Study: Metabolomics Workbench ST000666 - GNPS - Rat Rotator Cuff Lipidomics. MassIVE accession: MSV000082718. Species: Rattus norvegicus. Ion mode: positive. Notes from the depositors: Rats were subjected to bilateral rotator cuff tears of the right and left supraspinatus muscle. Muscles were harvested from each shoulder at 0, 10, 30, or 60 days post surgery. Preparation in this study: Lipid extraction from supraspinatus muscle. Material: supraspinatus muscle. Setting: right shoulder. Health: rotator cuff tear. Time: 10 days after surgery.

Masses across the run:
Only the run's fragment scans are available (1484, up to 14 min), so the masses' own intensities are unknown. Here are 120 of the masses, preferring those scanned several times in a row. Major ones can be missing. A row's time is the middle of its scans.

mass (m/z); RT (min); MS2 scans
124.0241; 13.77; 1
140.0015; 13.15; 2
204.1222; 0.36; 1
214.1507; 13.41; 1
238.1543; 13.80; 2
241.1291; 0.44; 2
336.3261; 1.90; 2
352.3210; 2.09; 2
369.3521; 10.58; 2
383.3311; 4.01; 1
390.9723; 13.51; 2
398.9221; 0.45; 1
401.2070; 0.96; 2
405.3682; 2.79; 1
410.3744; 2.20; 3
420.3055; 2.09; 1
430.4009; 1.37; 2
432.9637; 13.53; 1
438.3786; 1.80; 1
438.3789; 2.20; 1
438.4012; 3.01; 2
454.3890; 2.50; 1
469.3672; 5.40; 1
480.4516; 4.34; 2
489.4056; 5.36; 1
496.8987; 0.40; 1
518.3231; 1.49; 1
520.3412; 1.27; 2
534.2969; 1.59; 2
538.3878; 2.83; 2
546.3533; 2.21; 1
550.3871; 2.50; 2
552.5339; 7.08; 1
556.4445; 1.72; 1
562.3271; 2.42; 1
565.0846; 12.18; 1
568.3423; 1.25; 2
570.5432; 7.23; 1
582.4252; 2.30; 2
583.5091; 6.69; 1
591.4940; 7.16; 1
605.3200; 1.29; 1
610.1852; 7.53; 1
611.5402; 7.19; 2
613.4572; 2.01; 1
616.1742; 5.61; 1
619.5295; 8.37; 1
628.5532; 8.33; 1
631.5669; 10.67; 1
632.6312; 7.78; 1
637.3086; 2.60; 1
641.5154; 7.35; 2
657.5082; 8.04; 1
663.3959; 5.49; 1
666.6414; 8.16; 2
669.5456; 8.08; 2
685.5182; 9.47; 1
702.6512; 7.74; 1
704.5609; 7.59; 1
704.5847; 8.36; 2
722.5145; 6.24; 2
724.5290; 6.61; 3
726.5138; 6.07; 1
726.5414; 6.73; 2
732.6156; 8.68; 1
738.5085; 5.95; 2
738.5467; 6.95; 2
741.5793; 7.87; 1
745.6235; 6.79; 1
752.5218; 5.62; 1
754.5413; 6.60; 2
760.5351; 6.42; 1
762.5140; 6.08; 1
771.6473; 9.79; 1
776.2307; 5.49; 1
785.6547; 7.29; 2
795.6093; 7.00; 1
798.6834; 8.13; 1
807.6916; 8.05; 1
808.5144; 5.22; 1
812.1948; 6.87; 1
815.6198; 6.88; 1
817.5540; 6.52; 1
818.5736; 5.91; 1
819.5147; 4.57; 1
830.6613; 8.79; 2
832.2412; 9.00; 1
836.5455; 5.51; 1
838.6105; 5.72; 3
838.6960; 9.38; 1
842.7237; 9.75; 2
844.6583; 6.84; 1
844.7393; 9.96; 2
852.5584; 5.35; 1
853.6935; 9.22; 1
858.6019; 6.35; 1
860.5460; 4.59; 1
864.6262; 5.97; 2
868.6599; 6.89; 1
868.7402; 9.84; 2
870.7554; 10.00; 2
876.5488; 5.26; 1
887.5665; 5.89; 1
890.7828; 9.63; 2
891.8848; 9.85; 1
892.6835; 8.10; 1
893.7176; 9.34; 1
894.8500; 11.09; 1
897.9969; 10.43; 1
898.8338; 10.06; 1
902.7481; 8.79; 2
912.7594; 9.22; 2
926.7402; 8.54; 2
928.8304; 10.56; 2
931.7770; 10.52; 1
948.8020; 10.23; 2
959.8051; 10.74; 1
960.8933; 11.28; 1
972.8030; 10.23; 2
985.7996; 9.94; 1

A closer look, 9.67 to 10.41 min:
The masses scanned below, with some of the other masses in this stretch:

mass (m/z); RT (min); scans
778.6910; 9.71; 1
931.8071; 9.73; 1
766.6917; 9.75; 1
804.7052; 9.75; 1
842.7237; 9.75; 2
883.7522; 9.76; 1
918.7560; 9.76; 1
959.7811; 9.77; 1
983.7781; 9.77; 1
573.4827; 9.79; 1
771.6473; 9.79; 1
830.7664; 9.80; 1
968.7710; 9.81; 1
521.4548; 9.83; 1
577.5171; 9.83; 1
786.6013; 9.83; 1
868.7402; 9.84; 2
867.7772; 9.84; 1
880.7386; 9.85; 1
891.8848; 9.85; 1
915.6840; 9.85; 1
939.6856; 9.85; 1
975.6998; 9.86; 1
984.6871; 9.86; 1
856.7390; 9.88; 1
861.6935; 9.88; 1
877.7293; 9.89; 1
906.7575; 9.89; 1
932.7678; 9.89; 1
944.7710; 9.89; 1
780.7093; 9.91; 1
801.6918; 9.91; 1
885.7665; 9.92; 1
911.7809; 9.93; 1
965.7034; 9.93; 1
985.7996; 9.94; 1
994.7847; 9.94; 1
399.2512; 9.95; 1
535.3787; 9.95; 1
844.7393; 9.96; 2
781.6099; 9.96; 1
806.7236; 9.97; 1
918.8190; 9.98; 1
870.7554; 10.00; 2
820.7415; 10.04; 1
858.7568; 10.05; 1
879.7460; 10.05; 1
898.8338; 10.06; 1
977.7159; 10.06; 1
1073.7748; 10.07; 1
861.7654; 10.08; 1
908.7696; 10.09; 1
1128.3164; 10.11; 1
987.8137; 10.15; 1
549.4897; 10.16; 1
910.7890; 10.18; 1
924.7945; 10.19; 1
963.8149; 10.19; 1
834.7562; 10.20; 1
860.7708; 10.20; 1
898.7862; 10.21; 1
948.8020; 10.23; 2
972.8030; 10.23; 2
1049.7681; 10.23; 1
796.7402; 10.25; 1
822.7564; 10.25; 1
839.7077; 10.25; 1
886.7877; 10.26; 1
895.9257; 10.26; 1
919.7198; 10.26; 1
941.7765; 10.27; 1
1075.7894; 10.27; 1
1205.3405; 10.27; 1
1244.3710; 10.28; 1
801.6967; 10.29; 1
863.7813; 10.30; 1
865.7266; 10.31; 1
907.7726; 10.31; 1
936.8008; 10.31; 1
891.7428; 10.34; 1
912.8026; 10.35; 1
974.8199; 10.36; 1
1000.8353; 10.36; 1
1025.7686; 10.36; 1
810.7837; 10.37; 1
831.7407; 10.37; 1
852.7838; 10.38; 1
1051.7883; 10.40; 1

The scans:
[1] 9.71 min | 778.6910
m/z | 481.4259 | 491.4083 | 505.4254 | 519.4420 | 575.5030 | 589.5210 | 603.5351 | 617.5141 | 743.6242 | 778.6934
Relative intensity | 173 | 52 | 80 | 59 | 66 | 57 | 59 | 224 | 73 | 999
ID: triacylglycerol; TG 45:2; C48H88O6; [M+NH4]+.
Assigned peaks:
- 481.4259 C30H57O4+
- 505.4254 C32H57O4+
- 519.4420 C33H59O4+
- 575.5030 C37H67O4+
- 589.5210 C38H69O4+
- 603.5351 C39H71O4+
- 778.6934 C48H92NO6+ precursor

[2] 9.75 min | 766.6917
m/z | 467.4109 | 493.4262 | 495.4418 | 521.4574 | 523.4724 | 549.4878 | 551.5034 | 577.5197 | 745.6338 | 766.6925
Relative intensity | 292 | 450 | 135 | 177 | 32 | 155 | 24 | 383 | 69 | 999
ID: Lipid: TG 44:1 (C47H88O6, [M+NH4]+).
Assigned peaks:
- 467.4109 C29H55O4+
- 493.4262 C31H57O4+
- 495.4418 C31H59O4+
- 521.4574 C33H61O4+
- 523.4724 C33H63O4+
- 549.4878 C35H65O4+
- 551.5034 C35H67O4+
- 577.5197 C37H69O4+
- 766.6925 C47H92NO6+ precursor

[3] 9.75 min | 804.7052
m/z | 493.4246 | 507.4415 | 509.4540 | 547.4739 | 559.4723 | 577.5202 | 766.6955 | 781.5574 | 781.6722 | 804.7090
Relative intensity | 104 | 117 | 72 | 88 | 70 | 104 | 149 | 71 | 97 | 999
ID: Ion formula probably C50H94NO6+. Confidence 0.89. Likely class: Glycerolipids.
Assigned peaks:
- 493.4246 C31H57O4+
- 507.4415 C32H59O4+
- 547.4739 C35H63O4+
- 559.4723 C36H63O4+
- 577.5202 C37H69O4+
- 766.6955 C47H92NO6+
- 804.7090 C50H94NO6+ precursor

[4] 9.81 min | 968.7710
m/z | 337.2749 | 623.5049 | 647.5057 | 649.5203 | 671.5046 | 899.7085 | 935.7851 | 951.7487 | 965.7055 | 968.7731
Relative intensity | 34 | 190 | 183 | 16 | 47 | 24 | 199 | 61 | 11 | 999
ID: [M+NH4]+ of TG 60:12, C63H98O6 (rule-based lipid annotation).
Assigned peaks:
- 337.2749 C21H37O3+
- 623.5049 C41H67O4+
- 647.5057 C43H67O4+
- 649.5203 C43H69O4+
- 671.5046 C45H67O4+
- 951.7487 C63H99O6+
- 968.7731 C63H102NO6+ precursor

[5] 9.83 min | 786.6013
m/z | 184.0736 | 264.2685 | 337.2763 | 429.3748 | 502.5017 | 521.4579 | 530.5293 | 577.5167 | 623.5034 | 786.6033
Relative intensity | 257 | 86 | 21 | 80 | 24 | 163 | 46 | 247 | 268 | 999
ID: Fragments are those of a phosphatidylcholine. Mass fits PC 36:2, C44H84NO8P, as [M+H]+.
Assigned peaks:
- 184.0736 C5H15NO4P+
- 264.2685 C18H34N+
- 337.2763 C21H37O3+
- 429.3748 C29H49O2+
- 502.5017 C34H64NO+
- 521.4579 C33H61O4+
- 530.5293 C36H68NO+
- 786.6033 C44H85NO8P+ precursor

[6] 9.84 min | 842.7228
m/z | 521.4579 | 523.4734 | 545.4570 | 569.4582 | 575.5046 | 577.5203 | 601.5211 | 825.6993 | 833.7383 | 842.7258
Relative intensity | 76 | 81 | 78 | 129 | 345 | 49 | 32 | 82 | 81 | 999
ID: Lipid: TG 50:5 (C53H92O6, [M+NH4]+).
Assigned peaks:
- 521.4579 C33H61O4+
- 523.4734 C33H63O4+
- 545.4570 C35H61O4+
- 569.4582 C37H61O4+
- 575.5046 C37H67O4+
- 577.5203 C37H69O4+
- 601.5211 C39H69O4+
- 825.6993 C53H93O6+
- 842.7258 C53H96NO6+ precursor

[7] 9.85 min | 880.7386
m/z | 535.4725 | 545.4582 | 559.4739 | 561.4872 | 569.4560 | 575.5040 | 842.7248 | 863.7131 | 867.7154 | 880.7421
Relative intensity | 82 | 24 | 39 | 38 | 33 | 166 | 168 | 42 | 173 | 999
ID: The ion is C56H98NO6+. Confidence 0.90.
Assigned peaks:
- 535.4725 C34H63O4+
- 545.4582 C35H61O4+
- 559.4739 C36H63O4+
- 561.4872 C36H65O4+
- 569.4560 C37H61O4+
- 575.5040 C37H67O4+
- 842.7248 C53H96NO6+
- 863.7131 C56H95O6+
- 880.7421 C56H98NO6+ precursor

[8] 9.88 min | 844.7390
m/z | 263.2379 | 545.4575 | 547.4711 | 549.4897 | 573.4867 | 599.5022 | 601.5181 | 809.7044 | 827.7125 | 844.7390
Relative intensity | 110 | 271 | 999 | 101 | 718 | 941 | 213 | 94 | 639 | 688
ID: Lipid: TG 50:4 (C53H94O6, [M+NH4]+).
Assigned peaks:
- 263.2379 C18H31O+
- 545.4575 C35H61O4+
- 547.4711 C35H63O4+
- 549.4897 C35H65O4+
- 573.4867 C37H65O4+
- 599.5022 C39H67O4+
- 601.5181 C39H69O4+
- 809.7044 C53H93O5+
- 827.7125 C53H95O6+
- 844.7390 C53H98NO6+ precursor

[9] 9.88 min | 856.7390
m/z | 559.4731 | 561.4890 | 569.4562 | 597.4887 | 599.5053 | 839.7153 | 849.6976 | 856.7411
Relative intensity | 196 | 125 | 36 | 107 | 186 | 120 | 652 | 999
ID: Level 3: TG 51:5 | C54H94O6 | [M+NH4]+.
Assigned peaks:
- 559.4731 C36H63O4+
- 561.4890 C36H65O4+
- 569.4562 C37H61O4+
- 597.4887 C39H65O4+
- 599.5053 C39H67O4+
- 839.7153 C54H95O6+
- 856.7411 C54H98NO6+ precursor

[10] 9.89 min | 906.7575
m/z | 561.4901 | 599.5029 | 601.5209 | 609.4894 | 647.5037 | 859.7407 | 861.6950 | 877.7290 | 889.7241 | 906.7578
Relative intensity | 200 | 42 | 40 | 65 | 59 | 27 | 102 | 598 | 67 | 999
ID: Lipid: TG 55:8 (C58H96O6, [M+NH4]+). Only the total of carbons and double bonds is known.
Assigned peaks:
- 561.4901 C36H65O4+
- 599.5029 C39H67O4+
- 601.5209 C39H69O4+
- 609.4894 C40H65O4+
- 647.5037 C43H67O4+
- 861.6950 C56H93O6+
- 877.7290 C57H97O6+
- 906.7578 C58H100NO6+ precursor

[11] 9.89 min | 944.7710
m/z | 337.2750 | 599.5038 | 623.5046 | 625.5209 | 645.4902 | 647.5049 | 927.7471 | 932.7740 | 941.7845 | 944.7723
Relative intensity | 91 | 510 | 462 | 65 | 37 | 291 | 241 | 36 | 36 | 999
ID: Level 3: TG 58:10 | C61H98O6 | [M+NH4]+.
Assigned peaks:
- 337.2750 C21H37O3+
- 599.5038 C39H67O4+
- 623.5046 C41H67O4+
- 625.5209 C41H69O4+
- 645.4902 C43H65O4+
- 647.5049 C43H67O4+
- 927.7471 C61H99O6+
- 944.7723 C61H102NO6+ precursor

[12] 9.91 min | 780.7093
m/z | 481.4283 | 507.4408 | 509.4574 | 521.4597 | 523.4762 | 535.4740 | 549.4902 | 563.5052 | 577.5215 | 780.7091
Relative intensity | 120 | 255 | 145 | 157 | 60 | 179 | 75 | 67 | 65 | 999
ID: Level 3: TG 45:1 | C48H90O6 | [M+NH4]+. Only the total of carbons and double bonds is known.
Assigned peaks:
- 481.4283 C30H57O4+
- 507.4408 C32H59O4+
- 509.4574 C32H61O4+
- 521.4597 C33H61O4+
- 523.4762 C33H63O4+
- 535.4740 C34H63O4+
- 549.4902 C35H65O4+
- 563.5052 C36H67O4+
- 577.5215 C37H69O4+
- 780.7091 C48H94NO6+ precursor

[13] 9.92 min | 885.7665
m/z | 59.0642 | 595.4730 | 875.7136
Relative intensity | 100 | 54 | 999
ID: The ion is C55H101N2O6+. Another ion of the same compound would help confirm this.

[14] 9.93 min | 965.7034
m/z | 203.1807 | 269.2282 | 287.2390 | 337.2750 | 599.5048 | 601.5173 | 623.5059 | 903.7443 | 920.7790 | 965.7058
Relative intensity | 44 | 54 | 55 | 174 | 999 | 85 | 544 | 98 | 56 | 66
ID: Elutes with scan 11, and the two masses fit one molecule, C61H98O6, as [M+NH4]+ there and [M+K]+ here. The ion is then C61H98KO6+.
Assigned peaks:
- 203.1807 C15H23+
- 269.2282 C20H29+
- 287.2390 C20H31O+
- 337.2750 C21H37O3+
- 599.5048 C39H67O4+
- 965.7058 C61H98KO6+ precursor

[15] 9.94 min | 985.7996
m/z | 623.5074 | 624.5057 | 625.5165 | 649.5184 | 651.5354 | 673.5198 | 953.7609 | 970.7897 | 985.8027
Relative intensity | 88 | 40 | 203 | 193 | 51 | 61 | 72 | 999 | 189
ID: Ion formula probably C63H105N2O6+. Another ion of the same compound would help confirm this.

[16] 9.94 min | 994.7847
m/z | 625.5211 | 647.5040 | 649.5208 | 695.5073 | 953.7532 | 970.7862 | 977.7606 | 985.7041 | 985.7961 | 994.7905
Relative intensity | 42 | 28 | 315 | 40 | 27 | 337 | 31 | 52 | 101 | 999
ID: The ion is C65H104NO6+. A better scan would help confirm this.

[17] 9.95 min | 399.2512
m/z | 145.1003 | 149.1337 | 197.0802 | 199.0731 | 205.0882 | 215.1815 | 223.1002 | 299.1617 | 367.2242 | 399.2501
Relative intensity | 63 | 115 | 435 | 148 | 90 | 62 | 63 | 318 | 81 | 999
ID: Ion formula probably C18H40O7P+.

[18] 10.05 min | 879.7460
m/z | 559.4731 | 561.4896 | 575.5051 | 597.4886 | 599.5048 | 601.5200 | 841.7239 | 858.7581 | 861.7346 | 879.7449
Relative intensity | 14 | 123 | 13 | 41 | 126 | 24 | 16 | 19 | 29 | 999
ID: Ion formula probably C57H99O6+.
Assigned peaks:
- 559.4731 C36H63O4+
- 561.4896 C36H65O4+
- 575.5051 C37H67O4+
- 597.4886 C39H65O4+
- 599.5048 C39H67O4+
- 601.5200 C39H69O4+
- 861.7346 C57H97O5+
- 879.7449 C57H99O6+ precursor

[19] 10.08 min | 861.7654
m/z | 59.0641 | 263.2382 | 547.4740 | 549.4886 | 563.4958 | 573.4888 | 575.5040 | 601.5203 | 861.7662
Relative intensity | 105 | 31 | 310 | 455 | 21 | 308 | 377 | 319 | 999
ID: The ion is C53H101N2O6+. Another ion of the same compound would help confirm this. Confidence 0.92.
Assigned peaks:
- 263.2382 C18H31O+
- 547.4740 C35H63O4+
- 549.4886 C35H65O4+
- 573.4888 C37H65O4+
- 601.5203 C39H69O4+
- 861.7662 C53H101N2O6+ precursor

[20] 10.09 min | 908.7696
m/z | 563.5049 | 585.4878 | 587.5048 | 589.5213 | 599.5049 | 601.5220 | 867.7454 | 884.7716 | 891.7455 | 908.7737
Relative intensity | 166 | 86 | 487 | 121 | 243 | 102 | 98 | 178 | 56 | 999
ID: The ion is C58H102NO6+. Confidence 0.94.
Assigned peaks:
- 563.5049 C36H67O4+
- 585.4878 C38H65O4+
- 587.5048 C38H67O4+
- 589.5213 C38H69O4+
- 599.5049 C39H67O4+
- 601.5220 C39H69O4+
- 867.7454 C56H99O6+
- 891.7455 C58H99O6+
- 908.7737 C58H102NO6+ precursor

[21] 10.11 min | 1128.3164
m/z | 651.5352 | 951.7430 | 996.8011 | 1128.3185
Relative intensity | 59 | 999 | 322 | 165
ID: Reads as siloxane background ion. A better scan would help confirm this. Confidence 0.93.

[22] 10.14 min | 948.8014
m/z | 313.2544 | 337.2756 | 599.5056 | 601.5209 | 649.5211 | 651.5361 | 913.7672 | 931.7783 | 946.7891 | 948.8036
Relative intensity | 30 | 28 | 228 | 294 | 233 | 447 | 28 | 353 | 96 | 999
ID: The ion is C61H106NO6+. Confidence 0.98. Likely class: Glycerolipids.
Assigned peaks:
- 313.2544 C22H33O+
- 337.2756 C21H37O3+
- 599.5056 C39H67O4+
- 601.5209 C39H69O4+
- 649.5211 C43H69O4+
- 651.5361 C43H71O4+
- 913.7672 C61H101O5+
- 931.7783 C61H103O6+
- 948.8036 C61H106NO6+ precursor

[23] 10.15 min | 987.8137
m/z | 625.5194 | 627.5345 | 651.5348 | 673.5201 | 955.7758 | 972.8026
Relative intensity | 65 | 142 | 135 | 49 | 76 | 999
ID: Ion formula probably C63H107N2O6+. Another ion of the same compound would help confirm this.

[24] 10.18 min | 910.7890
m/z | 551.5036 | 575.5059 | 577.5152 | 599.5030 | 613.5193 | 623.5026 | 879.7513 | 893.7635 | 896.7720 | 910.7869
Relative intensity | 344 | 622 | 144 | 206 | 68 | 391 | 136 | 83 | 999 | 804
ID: The ion is C58H104NO6+. Confidence 1.00. Likely class: Glycerolipids.
Assigned peaks:
- 551.5036 C35H67O4+
- 575.5059 C37H67O4+
- 599.5030 C39H67O4+
- 613.5193 C40H69O4+
- 623.5026 C41H67O4+
- 893.7635 C58H101O6+
- 896.7720 C57H102NO6+
- 910.7869 C58H104NO6+ precursor

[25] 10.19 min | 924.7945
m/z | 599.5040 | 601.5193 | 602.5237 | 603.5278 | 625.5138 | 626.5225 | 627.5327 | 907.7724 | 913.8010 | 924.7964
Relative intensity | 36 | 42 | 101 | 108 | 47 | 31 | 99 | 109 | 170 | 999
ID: The ion is C59H104NO6+. The selected precursor is its M+2 isotope peak.

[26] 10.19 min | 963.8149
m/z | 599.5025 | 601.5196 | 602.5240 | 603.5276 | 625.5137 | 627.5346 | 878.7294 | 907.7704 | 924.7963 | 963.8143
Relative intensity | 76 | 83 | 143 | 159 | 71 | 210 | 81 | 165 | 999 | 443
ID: Ion formula probably C61H107N2O6+. Another ion of the same compound would help confirm this. Confidence 0.89.
Assigned peaks:
- 603.5276 C41H67N2O+
- 625.5137 C36H69N2O6+
- 924.7963 C58H104N2O6+•
- 963.8143 C61H107N2O6+ precursor

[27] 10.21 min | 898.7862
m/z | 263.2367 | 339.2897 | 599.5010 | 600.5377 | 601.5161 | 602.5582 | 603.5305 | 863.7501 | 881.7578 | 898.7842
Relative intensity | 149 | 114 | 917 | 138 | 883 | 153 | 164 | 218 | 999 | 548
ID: [M+NH4]+ of TG 54:5, C57H100O6 (rule-based lipid annotation).
Assigned peaks:
- 263.2367 C18H31O+
- 339.2897 C21H39O3+
- 600.5377 C39H70NO3+
- 863.7501 C57H99O5+
- 881.7578 C57H101O6+
- 898.7842 C57H104NO6+ precursor

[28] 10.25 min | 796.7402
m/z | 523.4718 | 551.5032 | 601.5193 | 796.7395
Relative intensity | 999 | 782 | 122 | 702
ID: Lipid: TG 46:0 (C49H94O6, [M+NH4]+).
Assigned peaks:
- 523.4718 C33H63O4+
- 551.5032 C35H67O4+
- 796.7395 C49H98NO6+ precursor

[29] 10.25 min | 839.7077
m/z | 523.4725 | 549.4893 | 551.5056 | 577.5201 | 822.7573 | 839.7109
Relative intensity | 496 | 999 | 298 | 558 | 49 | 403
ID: Ion formula probably C52H96NaO6+.
Assigned peaks:
- 551.5056 C35H67O4+
- 839.7109 C52H96NaO6+ precursor

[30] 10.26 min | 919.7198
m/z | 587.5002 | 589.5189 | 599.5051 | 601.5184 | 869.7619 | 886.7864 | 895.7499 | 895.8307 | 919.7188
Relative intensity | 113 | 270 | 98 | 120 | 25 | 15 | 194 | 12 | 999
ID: Ion formula probably C57H100KO6+.
Assigned peaks:
- 589.5189 C38H69O4+
- 599.5051 C39H67O4+
- 601.5184 C39H69O4+
- 919.7188 C57H100KO6+ precursor

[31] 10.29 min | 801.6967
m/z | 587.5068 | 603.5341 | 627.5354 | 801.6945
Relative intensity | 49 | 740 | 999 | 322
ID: Elutes with scan 28, and together they fit one molecule, C49H94O6, as [M+NH4]+ there and [M+Na]+ here. The ion is then C49H94NaO6+.
Assigned peaks:
- 627.5354 C39H72NaO4+
- 801.6945 C49H94NaO6+ precursor

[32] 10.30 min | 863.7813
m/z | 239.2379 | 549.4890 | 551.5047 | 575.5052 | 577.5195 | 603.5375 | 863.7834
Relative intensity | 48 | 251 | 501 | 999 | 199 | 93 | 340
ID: Ion formula probably C53H103N2O6+. Another ion of the same compound would help confirm this. Confidence 0.84.
Assigned peaks:
- 239.2379 C16H31O+
- 549.4890 C35H65O4+
- 551.5047 C35H67O4+
- 575.5052 C37H67O4+
- 603.5375 C39H71O4+
- 863.7834 C53H103N2O6+ precursor

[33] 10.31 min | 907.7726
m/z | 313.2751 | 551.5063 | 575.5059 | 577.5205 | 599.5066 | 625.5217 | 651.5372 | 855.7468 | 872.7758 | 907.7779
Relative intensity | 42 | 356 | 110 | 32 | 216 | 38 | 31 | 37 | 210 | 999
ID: C59H103O6+; most likely C59H102O6 as [M+H]+. No structure assigned. Confidence 0.75.
Assigned peaks:
- 313.2751 C19H37O3+
- 551.5063 C35H67O4+
- 575.5059 C37H67O4+
- 577.5205 C37H69O4+
- 599.5066 C39H67O4+
- 625.5217 C41H69O4+
- 651.5372 C43H71O4+
- 855.7468 C55H99O6+
- 907.7779 C59H103O6+ precursor

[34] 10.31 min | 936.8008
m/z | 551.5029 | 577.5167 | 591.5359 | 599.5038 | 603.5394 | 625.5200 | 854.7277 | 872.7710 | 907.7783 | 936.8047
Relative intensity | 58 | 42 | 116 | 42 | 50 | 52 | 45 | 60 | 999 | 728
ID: C60H106NO6+; most likely C60H102O6 as [M+NH4]+. No structure assigned. Confidence 0.96. Likely class: Glycerolipids.
Assigned peaks:
- 551.5029 C35H67O4+
- 591.5359 C38H71O4+
- 599.5038 C39H67O4+
- 625.5200 C41H69O4+
- 854.7277 C54H96NO6+
- 872.7710 C55H102NO6+
- 907.7783 C59H103O6+
- 936.8047 C60H106NO6+ precursor

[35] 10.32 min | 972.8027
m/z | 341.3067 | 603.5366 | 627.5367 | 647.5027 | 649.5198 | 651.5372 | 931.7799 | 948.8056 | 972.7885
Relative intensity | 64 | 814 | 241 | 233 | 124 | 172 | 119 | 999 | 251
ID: The ion is C61H107NNaO6+. Another ion of the same compound would help confirm this. Confidence 0.95.
Assigned peaks:
- 341.3067 C21H41O3+

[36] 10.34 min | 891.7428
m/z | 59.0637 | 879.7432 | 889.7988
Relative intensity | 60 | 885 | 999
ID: The ion is C56H100NaO6+. Another ion of the same compound would help confirm this.

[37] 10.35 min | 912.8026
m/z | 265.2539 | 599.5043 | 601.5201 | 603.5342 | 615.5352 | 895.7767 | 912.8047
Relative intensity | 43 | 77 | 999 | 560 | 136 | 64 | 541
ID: C58H106NO6+; most likely C58H102O6 as [M+NH4]+. No structure assigned. Confidence 0.92.
Assigned peaks:
- 265.2539 C18H33O+
- 599.5043 C39H67O4+
- 601.5201 C39H69O4+
- 603.5342 C39H71O4+
- 615.5352 C40H71O4+
- 895.7767 C58H103O6+
- 912.8047 C58H106NO6+ precursor

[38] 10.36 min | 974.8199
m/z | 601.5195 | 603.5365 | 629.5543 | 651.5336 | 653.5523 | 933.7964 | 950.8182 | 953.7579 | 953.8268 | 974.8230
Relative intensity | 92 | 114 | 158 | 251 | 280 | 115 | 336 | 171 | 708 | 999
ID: Ion formula probably C63H108NO6+.

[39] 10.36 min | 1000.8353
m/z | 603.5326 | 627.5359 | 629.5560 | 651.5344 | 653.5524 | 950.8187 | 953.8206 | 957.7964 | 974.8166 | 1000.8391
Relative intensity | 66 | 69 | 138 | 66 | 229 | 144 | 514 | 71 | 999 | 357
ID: Ion formula probably C65H110NO6+. Confidence 0.84. Likely class: Glycerolipids.
Assigned peaks:
- 627.5359 C41H71O4+
- 629.5560 C44H71NO+•
- 651.5344 C43H71O4+
- 653.5524 C43H73O4+
- 950.8187 C61H108NO6+
- 953.8206 C64H107NO4+•
- 957.7964 C63H105O6+
- 974.8166 C63H108NO6+
- 1000.8391 C65H110NO6+ precursor

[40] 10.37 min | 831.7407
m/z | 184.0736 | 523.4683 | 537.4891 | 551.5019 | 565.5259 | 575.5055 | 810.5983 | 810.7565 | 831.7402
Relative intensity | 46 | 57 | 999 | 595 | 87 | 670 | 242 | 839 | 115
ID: Ion formula probably C53H99O6+. A better scan would help confirm this.

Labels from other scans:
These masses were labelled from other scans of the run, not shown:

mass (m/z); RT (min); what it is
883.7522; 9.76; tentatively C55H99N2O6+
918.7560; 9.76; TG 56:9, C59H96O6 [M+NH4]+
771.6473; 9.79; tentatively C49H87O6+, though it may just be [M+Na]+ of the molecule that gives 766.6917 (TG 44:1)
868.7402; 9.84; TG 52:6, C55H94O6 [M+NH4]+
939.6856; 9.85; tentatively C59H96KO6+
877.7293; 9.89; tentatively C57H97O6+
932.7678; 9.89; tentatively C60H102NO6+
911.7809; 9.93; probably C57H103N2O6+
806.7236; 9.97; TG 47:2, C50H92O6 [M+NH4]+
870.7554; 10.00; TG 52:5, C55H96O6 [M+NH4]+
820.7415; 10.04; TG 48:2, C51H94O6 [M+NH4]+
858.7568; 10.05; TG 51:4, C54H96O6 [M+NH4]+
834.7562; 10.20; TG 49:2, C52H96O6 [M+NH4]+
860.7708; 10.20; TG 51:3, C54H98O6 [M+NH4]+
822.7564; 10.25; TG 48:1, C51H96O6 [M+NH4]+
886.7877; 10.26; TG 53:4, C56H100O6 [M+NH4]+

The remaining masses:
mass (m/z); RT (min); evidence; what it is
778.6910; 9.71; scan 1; TG 45:2, C48H88O6 [M+NH4]+
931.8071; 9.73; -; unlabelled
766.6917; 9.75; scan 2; TG 44:1, C47H88O6 [M+NH4]+
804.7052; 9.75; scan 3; tentatively C50H94NO6+
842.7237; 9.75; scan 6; TG 50:5, C53H92O6 [M+NH4]+
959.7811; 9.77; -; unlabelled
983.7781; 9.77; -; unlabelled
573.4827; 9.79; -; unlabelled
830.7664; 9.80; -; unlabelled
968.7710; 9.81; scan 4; TG 60:12, C63H98O6 [M+NH4]+
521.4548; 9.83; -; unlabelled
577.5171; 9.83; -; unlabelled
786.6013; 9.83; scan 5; PC 36:2, C44H84NO8P [M+H]+
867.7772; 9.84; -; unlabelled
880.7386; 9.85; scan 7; C56H98NO6+
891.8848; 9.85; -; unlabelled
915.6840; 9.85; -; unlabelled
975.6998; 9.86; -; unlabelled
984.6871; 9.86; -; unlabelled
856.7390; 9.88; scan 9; TG 51:5, C54H94O6 [M+NH4]+
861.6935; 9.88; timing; probably [M+Na]+ of the molecule that gives 856.7390 (TG 51:5)
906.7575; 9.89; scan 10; TG 55:8, C58H96O6 [M+NH4]+
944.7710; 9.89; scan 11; TG 58:10, C61H98O6 [M+NH4]+
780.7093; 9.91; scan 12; TG 45:1, C48H90O6 [M+NH4]+
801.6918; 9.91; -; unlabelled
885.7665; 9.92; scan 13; probably C55H101N2O6+
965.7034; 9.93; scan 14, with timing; probably [M+K]+ of the molecule that gives 944.7710 (TG 58:10)
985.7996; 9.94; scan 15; tentatively C63H105N2O6+
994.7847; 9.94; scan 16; probably C65H104NO6+
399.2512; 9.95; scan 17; tentatively C18H40O7P+
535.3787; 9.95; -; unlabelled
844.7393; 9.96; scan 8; TG 50:4, C53H94O6 [M+NH4]+
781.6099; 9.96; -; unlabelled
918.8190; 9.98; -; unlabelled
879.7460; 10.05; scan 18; tentatively C57H99O6+
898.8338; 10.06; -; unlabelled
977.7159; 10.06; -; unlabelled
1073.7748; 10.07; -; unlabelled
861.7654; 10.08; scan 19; probably C53H101N2O6+
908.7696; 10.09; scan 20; C58H102NO6+
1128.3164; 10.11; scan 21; probably a siloxane background ion
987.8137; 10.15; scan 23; tentatively C63H107N2O6+
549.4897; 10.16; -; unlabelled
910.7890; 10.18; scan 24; C58H104NO6+
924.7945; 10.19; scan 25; perhaps an isotope peak of C59H104NO6+
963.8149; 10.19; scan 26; tentatively C61H107N2O6+
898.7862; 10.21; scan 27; TG 54:5, C57H100O6 [M+NH4]+
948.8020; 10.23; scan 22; C61H106NO6+
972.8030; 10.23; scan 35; probably C61H107NNaO6+
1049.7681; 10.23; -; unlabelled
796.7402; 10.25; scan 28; TG 46:0, C49H94O6 [M+NH4]+
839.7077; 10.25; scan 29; tentatively C52H96NaO6+
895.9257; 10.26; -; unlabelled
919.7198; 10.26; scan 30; tentatively C57H100KO6+
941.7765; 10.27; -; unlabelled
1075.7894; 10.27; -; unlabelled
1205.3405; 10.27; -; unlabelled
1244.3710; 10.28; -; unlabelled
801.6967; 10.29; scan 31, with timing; probably [M+Na]+ of the molecule that gives 796.7402 (TG 46:0)
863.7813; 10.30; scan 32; tentatively C53H103N2O6+
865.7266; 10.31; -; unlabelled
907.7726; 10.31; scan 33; probably C59H102O6 [M+H]+
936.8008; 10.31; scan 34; probably C60H102O6 [M+NH4]+
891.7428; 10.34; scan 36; probably C56H100NaO6+
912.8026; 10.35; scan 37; probably C58H102O6 [M+NH4]+
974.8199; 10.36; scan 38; tentatively C63H108NO6+
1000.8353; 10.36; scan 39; tentatively C65H110NO6+
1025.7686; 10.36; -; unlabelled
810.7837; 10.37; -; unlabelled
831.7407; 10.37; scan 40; tentatively C53H99O6+
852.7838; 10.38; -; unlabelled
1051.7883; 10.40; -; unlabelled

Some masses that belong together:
- At 9.88 min, 2 masses probably come from one molecule, TG 51:5 (C54H94O6): 856.7390 [M+NH4]+ and 861.6935 [M+Na]+.
- At 9.89 min, 2 masses probably come from one molecule, TG 58:10 (C61H98O6): 944.7710 [M+NH4]+ and 965.7034 [M+K]+.
- At 10.25 min, 2 masses probably come from one molecule, TG 46:0 (C49H94O6): 796.7402 [M+NH4]+ and 801.6967 [M+Na]+.